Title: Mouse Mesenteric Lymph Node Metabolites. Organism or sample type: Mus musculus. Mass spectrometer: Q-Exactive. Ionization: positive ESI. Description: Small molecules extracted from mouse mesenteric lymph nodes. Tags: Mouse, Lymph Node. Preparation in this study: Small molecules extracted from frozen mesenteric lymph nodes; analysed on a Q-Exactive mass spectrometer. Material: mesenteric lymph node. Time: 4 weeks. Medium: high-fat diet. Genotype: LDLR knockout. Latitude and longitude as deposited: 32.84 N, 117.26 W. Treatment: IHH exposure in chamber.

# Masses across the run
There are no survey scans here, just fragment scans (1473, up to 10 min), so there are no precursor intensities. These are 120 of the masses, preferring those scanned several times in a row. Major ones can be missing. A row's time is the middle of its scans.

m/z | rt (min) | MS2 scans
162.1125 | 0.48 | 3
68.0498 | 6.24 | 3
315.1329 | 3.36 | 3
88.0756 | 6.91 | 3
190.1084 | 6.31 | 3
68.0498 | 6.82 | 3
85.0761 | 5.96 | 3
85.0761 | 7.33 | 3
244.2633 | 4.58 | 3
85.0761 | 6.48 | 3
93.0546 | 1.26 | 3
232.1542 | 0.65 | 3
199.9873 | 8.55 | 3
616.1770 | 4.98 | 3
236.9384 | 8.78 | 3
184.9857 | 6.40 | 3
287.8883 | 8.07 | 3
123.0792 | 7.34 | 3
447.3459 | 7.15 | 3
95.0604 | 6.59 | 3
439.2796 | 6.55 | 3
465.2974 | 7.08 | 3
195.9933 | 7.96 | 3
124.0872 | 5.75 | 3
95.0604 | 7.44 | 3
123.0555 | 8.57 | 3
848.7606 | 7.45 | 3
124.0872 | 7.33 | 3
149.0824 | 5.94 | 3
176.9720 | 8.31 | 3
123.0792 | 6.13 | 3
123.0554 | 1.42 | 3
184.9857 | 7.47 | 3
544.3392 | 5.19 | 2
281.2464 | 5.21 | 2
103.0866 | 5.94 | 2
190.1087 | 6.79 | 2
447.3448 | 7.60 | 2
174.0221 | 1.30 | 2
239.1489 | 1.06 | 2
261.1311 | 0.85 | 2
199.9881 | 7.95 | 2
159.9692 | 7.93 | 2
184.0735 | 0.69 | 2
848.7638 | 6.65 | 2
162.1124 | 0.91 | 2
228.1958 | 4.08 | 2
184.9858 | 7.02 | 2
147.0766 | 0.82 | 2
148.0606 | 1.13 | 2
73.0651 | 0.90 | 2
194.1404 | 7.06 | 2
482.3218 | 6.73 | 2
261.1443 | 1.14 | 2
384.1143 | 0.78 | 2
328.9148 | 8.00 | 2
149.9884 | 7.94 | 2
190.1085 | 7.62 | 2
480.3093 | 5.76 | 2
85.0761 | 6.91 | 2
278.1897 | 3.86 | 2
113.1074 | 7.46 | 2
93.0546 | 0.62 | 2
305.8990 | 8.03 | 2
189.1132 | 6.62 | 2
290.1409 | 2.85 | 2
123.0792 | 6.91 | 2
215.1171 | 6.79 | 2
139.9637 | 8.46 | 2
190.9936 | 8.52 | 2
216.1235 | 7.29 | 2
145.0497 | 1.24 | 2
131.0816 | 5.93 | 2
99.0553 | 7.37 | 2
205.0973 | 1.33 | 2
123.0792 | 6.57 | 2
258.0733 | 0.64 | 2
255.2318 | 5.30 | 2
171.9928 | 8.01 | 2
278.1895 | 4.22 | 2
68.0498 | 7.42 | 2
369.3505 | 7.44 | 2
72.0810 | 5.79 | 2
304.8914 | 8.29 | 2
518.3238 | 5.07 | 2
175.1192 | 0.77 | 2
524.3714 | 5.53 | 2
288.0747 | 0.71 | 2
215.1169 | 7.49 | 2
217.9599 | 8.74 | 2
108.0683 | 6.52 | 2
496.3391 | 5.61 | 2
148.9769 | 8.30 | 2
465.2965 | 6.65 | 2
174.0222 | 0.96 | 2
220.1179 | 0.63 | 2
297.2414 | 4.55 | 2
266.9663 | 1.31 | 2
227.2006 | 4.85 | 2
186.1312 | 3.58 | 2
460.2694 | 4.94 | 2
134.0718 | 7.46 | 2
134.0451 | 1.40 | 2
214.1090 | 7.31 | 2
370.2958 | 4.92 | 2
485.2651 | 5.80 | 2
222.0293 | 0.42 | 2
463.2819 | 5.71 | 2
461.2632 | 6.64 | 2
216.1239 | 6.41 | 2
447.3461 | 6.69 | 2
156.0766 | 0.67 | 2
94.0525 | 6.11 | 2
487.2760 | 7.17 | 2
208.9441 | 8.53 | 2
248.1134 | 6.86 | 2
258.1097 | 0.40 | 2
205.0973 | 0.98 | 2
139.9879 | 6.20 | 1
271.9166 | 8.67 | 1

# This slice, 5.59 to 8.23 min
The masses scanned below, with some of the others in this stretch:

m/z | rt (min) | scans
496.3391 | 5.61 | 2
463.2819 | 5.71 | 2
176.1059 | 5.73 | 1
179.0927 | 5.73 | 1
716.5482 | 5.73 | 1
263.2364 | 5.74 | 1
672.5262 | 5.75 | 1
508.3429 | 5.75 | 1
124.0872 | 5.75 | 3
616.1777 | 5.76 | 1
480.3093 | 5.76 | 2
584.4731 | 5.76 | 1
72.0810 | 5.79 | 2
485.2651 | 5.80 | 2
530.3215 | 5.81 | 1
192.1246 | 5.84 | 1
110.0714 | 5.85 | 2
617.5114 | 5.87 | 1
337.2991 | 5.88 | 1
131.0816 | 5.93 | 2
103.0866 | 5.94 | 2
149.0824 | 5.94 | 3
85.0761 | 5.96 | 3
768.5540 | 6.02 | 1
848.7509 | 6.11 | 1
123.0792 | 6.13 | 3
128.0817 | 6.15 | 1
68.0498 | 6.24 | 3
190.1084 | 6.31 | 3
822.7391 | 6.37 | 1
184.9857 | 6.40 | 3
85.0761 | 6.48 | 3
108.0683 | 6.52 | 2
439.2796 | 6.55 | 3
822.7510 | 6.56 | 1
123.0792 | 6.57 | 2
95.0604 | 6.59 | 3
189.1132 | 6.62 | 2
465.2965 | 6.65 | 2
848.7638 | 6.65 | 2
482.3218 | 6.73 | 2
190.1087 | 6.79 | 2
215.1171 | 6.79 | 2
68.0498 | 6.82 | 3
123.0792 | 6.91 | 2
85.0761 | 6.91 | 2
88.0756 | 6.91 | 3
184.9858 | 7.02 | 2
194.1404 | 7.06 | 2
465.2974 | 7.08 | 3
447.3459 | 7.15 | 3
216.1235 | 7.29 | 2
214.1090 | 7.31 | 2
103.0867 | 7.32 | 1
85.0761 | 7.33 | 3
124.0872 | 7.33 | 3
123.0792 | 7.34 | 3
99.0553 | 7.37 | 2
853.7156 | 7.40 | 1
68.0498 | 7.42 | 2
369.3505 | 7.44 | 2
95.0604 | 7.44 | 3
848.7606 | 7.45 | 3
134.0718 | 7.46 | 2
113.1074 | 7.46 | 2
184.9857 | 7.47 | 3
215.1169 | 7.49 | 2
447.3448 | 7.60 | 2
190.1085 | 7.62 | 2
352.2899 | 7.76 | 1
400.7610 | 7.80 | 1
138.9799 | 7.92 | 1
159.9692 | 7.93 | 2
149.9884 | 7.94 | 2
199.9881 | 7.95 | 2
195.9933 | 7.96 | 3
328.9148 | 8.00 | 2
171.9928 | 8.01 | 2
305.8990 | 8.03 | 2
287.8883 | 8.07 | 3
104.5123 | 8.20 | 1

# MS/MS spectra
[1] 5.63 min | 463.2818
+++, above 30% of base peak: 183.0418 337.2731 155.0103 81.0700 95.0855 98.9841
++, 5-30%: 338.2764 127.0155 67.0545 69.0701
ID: [M+H]+ of C23H43O7P; a weak lead is CCCCCC=CCC=CCCCCCCCC(=O)OCC(O)COP(=O)(O)OCC or something close to it. (p = 0.60).
Peak assignments: 67.0545 C5H7+; 69.0701 C5H9+; 81.0700 C6H9+; 95.0855 C7H11+; 98.9841 H4O4P+; 127.0155 C2H8O4P+; 155.0103 C3H8O5P+; 183.0418 C5H12O5P+; 337.2731 C21H37O3+

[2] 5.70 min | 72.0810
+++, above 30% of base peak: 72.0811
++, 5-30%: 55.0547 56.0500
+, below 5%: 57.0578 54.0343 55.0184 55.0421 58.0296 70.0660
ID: Likely formula C4H9N ([M+H]+, ion C4H10N+). (p = 0.91).
Structure candidates for C4H9N [M+H]+, most likely first: Pyrrolidine, C1CCNC1 (0.26); 3-Buten-1-amine, C=CCCN (0.08); cyclopropyl(methanidyl)azanium, [CH2-][NH2+]C1CC1 (0.03); other (0.63)
Peak assignments: 55.0547 C4H7+; 56.0500 C3H6N+; 72.0811 precursor

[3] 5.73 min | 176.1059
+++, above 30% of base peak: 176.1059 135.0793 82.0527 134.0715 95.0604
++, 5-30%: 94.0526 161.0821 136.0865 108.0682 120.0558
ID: No confident match or formula.

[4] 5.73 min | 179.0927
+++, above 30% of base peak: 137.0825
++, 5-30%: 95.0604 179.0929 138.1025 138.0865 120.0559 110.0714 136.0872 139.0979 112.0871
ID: Likely formula C8H10N4O ([M+H]+, ion C8H11N4O+). (p = 0.85).
Peak assignments: 95.0604 C5H7N2+; 110.0714 C5H8N3+; 112.0871 C5H10N3+; 120.0559 C6H6N3+; 136.0872 C7H10N3+; 137.0825 C6H9N4+; 179.0929 precursor

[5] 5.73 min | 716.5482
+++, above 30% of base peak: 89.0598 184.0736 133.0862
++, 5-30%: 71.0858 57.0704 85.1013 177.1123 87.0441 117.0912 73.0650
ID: Fragments with one fitting formula: 89.0598 C4H9O2+, 87.0441 C4H7O2+, 85.1013 C6H13+, 71.0858 C5H11+, 57.0704 C4H9+.

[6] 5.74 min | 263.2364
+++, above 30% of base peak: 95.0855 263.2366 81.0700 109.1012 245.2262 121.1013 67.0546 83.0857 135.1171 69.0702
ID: Composition C18H31O+; not identified further. (p = 1.00). Class: Fatty Acyls.
Peak assignments: 67.0546 C5H7+; 69.0702 C5H9+; 81.0700 C6H9+; 83.0857 C6H11+; 95.0855 C7H11+; 109.1012 C8H13+; 121.1013 C9H13+; 135.1171 C10H15+; 245.2262 C18H29+; 263.2366 precursor

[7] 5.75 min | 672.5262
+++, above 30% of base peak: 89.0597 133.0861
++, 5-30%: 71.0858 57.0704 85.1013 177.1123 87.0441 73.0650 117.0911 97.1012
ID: [M+NH4]+ of C34H70O11; a weak lead is CCCCCCCCCCCCCCOCCOCCOCCOCCOCCOCCOCCOCCOCCOCCO or something close to it. (p = 0.59).
Peak assignments: 57.0704 C4H9+; 71.0858 C5H11+; 73.0650 C4H9O+; 85.1013 C6H13+; 87.0441 C4H7O2+; 89.0597 C4H9O2+; 97.1012 C7H13+; 117.0911 C6H13O2+; 133.0861 C6H13O3+; 177.1123 C8H17O4+

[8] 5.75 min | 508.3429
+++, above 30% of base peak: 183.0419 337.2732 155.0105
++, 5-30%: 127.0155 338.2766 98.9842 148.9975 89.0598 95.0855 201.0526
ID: Tentatively the lipid LPE 20:1 (C25H50NO7P, [M+H]+). (p = 0.59).
Peak assignments: 95.0855 C7H11+; 98.9842 H4O4P+; 127.0155 C2H8O4P+; 155.0105 C3H8O5P+; 183.0419 C5H12O5P+; 201.0526 C5H14O6P+; 337.2732 C21H37O3+

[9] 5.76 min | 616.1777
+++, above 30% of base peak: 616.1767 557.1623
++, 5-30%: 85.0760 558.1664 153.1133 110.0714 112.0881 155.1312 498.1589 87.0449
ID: Fragments with one fitting formula: 87.0449 C4H7O2+, 85.0760 C4H9N2+.

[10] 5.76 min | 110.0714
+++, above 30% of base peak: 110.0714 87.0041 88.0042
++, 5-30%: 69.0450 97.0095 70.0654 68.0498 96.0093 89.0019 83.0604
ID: Composition C5H8N3+; not identified further. This scan alone may not settle the call.

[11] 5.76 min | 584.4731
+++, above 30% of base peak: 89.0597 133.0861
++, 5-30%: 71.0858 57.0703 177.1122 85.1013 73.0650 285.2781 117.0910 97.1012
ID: [M+NH4]+ of C30H62O9; a weak lead is CCCCCCCCCCCCCCOCCOCCOCCOCCOCCOCCOCCOCCO or something close to it. (p = 0.50).
Peak assignments: 57.0703 C4H9+; 71.0858 C5H11+; 73.0650 C4H9O+; 85.1013 C6H13+; 89.0597 C4H9O2+; 97.1012 C7H13+; 117.0910 C6H13O2+; 133.0861 C6H13O3+; 177.1122 C8H17O4+; 285.2781 C18H37O2+

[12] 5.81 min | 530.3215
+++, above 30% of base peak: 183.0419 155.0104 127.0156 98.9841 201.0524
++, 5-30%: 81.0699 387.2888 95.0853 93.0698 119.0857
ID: Elutes with scan 8, and the two masses fit one molecule, C25H50NO7P, as [M+H]+ there and [M+Na]+ here. So this ion is probably C25H50NNaO7P+.
Peak assignments: 81.0699 C6H9+; 93.0698 C7H9+; 95.0853 C7H11+; 119.0857 C9H11+

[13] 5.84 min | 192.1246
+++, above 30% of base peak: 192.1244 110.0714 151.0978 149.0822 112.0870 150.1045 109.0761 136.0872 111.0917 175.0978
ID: Composition C9H14N5+; not identified further. (p = 0.96).
Peak assignments: 109.0761 C6H9N2+; 110.0714 C5H8N3+; 111.0917 C6H11N2+; 112.0870 C5H10N3+; 136.0872 C7H10N3+; 149.0822 C7H9N4+; 151.0978 C7H11N4+; 175.0978 C9H11N4+; 192.1244 precursor

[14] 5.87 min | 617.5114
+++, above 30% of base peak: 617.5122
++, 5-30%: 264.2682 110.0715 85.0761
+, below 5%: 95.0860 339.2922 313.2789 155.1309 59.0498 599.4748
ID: Composition C37H70NaO5+; not identified further. This ion alone may not settle the call.

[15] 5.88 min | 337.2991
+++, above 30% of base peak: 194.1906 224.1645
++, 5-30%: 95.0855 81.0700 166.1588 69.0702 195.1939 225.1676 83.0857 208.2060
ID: Fragments with one fitting formula: 95.0855 C7H11+, 83.0857 C6H11+, 81.0700 C6H9+, 69.0702 C5H9+.

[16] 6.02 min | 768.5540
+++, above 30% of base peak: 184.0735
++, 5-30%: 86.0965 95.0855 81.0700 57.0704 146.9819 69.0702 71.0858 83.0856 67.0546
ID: Composition C43H79NO8P+; not identified further. (p = 0.98).
Peak assignments: 57.0704 C4H9+; 67.0546 C5H7+; 69.0702 C5H9+; 71.0858 C5H11+; 81.0700 C6H9+; 83.0856 C6H11+; 86.0965 C5H12N+; 95.0855 C7H11+; 184.0735 C5H15NO4P+

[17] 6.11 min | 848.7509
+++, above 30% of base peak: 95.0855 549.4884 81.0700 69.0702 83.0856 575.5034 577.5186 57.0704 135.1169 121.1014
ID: Fragments with one fitting formula: 135.1169 C10H15+, 121.1014 C9H13+, 95.0855 C7H11+, 83.0856 C6H11+, 81.0700 C6H9+, 69.0702 C5H9+, 57.0704 C4H9+.

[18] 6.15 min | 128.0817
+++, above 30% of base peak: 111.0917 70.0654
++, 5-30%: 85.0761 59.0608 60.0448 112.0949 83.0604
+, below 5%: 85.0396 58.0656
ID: Ion formula probably C5H10N3O+. Some main peaks are unassigned, so the spectrum may be mixed.

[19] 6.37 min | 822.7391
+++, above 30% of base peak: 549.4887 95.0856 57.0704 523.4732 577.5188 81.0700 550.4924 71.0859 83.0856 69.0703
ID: Fragments with one fitting formula: 95.0856 C7H11+, 83.0856 C6H11+, 81.0700 C6H9+, 71.0859 C5H11+, 69.0703 C5H9+, 57.0704 C4H9+.

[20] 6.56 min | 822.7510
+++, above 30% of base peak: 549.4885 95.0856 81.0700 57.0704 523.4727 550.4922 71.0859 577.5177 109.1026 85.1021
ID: triacylglycerol; TG 48:1; C51H96O6; [M+NH4]+.
Peak assignments: 57.0704 C4H9+; 71.0859 C5H11+; 81.0700 C6H9+; 85.1021 C6H13+; 95.0856 C7H11+; 109.1026 C8H13+; 523.4727 C33H63O4+; 549.4885 C35H65O4+; 577.5177 C37H69O4+

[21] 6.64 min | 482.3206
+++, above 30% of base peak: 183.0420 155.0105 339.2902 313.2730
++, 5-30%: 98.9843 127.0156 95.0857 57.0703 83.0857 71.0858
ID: Ion formula probably C23H49NO7P+. (p = 0.66).
Structure candidates for C23H45O7P [M+NH4]+, most likely first: CCCCCCCCC=CCCCCCCCC(=O)OCC(O)COP(=O)(O)OCC (0.45); CCCCCCCCC=CCCCCCCCC(=O)OCC(O)COP(=O)(OC)OC (0.04); other (0.51)
Peak assignments: 57.0703 C4H9+; 71.0858 C5H11+; 83.0857 C6H11+; 95.0857 C7H11+; 98.9843 H4O4P+; 127.0156 C2H8O4P+; 155.0105 C3H8O5P+; 183.0420 C5H12O5P+; 313.2730 C19H37O3+; 339.2902 C21H39O3+

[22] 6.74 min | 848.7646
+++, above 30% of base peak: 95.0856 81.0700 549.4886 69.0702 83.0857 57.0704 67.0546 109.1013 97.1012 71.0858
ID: Likely formula C53H98O6 ([M+NH4]+, ion C53H102NO6+). (p = 0.91). Class: Glycerolipids. This scan alone may not settle the call.
Peak assignments: 57.0704 C4H9+; 67.0546 C5H7+; 69.0702 C5H9+; 71.0858 C5H11+; 81.0700 C6H9+; 83.0857 C6H11+; 95.0856 C7H11+; 97.1012 C7H13+; 109.1013 C8H13+; 549.4886 C35H65O4+

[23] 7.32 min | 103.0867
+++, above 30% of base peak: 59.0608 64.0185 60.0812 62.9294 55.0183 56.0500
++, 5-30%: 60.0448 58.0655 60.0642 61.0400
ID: Likely formula C4H10N2O ([M+H]+, ion C4H11N2O+). (p = 0.82).
Peak assignments: 55.0183 C3H3O+; 56.0500 C3H6N+; 58.0655 C3H8N+; 59.0608 C2H7N2+; 60.0448 C2H6NO+; 60.0812 C3H10N+

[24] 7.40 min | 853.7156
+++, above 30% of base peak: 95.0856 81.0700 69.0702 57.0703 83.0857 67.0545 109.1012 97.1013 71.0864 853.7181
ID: Ion formula probably C53H96NaO6+.

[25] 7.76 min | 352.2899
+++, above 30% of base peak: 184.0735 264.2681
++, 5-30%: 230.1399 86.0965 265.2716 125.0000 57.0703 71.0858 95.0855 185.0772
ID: Fragments with one fitting formula: 95.0855 C7H11+, 86.0965 C5H12N+, 71.0858 C5H11+, 57.0703 C4H9+.

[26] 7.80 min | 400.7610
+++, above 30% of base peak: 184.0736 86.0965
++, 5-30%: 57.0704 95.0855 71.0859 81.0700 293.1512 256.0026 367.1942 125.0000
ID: Fragments with one fitting formula: 95.0855 C7H11+, 86.0965 C5H12N+, 81.0700 C6H9+, 71.0859 C5H11+, 57.0704 C4H9+.

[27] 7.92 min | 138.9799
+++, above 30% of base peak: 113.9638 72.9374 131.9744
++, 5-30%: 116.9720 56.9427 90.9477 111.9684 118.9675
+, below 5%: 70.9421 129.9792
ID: Reads as inorganic or metal-containing ion. (p = 0.80)

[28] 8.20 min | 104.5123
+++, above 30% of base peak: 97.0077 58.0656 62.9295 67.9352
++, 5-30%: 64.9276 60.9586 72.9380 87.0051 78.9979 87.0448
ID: Unknown.

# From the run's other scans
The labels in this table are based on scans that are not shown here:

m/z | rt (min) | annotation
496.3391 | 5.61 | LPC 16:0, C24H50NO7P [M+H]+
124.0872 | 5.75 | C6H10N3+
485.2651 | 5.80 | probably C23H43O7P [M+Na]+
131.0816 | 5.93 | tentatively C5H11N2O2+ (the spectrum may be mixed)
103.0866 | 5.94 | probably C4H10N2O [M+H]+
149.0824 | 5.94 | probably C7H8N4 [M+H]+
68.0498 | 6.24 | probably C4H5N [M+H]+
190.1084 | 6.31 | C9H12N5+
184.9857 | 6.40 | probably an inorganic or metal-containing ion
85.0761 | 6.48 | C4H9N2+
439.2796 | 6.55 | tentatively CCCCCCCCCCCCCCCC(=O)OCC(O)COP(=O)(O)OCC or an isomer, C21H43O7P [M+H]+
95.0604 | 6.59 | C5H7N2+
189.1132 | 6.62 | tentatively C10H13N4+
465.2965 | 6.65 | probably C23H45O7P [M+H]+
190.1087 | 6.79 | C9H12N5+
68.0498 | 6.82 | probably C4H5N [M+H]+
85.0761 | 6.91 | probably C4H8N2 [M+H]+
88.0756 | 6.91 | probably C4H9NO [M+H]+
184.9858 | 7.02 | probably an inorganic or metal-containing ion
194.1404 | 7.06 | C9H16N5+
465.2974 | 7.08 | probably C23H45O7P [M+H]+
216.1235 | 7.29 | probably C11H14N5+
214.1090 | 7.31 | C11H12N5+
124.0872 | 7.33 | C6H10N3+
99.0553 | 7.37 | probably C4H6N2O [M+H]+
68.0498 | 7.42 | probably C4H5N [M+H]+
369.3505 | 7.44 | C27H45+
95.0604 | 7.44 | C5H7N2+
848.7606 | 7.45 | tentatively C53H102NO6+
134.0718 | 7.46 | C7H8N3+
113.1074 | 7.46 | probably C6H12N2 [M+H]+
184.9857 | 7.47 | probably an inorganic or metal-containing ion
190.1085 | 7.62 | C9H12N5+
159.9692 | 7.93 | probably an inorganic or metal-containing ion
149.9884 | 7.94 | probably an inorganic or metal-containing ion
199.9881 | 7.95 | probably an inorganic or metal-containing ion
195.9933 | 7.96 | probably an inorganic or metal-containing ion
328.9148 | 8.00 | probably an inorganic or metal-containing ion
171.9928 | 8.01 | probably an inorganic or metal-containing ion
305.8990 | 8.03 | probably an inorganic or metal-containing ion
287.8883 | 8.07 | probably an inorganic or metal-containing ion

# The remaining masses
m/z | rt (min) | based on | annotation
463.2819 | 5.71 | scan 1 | tentatively CCCCCC=CCC=CCCCCCCCC(=O)OCC(O)COP(=O)(O)OCC or an isomer, C23H43O7P [M+H]+
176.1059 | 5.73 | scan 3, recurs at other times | no label (perhaps background, or a peak's tail)
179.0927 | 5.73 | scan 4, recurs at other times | probably C8H10N4O [M+H]+ (perhaps background, or a peak's tail)
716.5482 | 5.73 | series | probably a PEG-type polymer or detergent, one of a series with steps of C2H4O
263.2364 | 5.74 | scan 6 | C18H31O+
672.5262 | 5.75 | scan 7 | tentatively CCCCCCCCCCCCCCOCCOCCOCCOCCOCCOCCOCCOCCOCCOCCO or an isomer, C34H70O11 [M+NH4]+, usually a lab contaminant
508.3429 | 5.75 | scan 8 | tentatively LPE 20:1, C25H50NO7P [M+H]+
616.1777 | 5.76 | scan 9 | no label
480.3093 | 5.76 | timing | probably [M+NH4]+ of the molecule that gives 463.2819 (tentatively CCCCCC=CCC=CCCCCCCCC(=O)OCC(O)COP(=O)(O)OCC or an isomer)
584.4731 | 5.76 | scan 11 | tentatively CCCCCCCCCCCCCCOCCOCCOCCOCCOCCOCCOCCOCCO or an isomer, C30H62O9 [M+NH4]+, usually a lab contaminant
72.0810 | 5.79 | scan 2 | probably C4H9N [M+H]+
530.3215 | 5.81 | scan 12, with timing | probably [M+Na]+ of the molecule that gives 508.3429 (tentatively LPE 20:1)
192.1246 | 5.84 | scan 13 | C9H14N5+
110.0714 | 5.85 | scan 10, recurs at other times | probably C5H8N3+ (perhaps background, or a peak's tail)
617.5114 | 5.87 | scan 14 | probably C37H70NaO5+
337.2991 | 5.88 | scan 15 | no label
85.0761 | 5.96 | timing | probably [M+H-H2O]+ of the molecule that gives 103.0866 (C4H10N2O)
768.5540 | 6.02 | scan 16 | C43H79NO8P+
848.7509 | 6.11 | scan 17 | no label
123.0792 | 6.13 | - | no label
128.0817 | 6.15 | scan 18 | tentatively C5H10N3O+ (the spectrum may be mixed)
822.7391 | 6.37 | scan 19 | no label
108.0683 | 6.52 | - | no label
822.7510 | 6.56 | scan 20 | TG 48:1, C51H96O6 [M+NH4]+
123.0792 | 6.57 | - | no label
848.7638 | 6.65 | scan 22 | probably C53H98O6 [M+NH4]+
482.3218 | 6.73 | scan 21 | tentatively C23H49NO7P+
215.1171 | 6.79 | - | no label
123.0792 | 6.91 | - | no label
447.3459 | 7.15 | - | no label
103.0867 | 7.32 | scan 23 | probably C4H10N2O [M+H]+
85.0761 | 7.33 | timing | probably [M+H-H2O]+ of the molecule that gives 103.0867 (C4H10N2O)
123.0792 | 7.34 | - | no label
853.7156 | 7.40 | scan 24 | perhaps an isotope peak of C53H96NaO6+
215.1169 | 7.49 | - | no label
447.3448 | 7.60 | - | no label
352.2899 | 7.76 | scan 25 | no label
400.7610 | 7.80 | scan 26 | no label
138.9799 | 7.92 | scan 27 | probably an inorganic or metal-containing ion
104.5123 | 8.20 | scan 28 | no label

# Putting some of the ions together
- At 5.71 min, 2 masses probably come from one molecule, tentatively CCCCCC=CCC=CCCCCCCCC(=O)OCC(O)COP(=O)(O)OCC or an isomer (C23H43O7P): 463.2819 [M+H]+ and 480.3093 [M+NH4]+.
- At 5.75 min, 2 masses probably come from one molecule, tentatively LPE 20:1 (C25H50NO7P): 508.3429 [M+H]+ and 530.3215 [M+Na]+.
- At 5.94 min, 2 masses probably come from one molecule, C4H10N2O: 103.0866 [M+H]+ and 85.0761 [M+H-H2O]+.
- At 7.32 min, 2 masses probably come from one molecule, C4H10N2O: 103.0867 [M+H]+ and 85.0761 [M+H-H2O]+.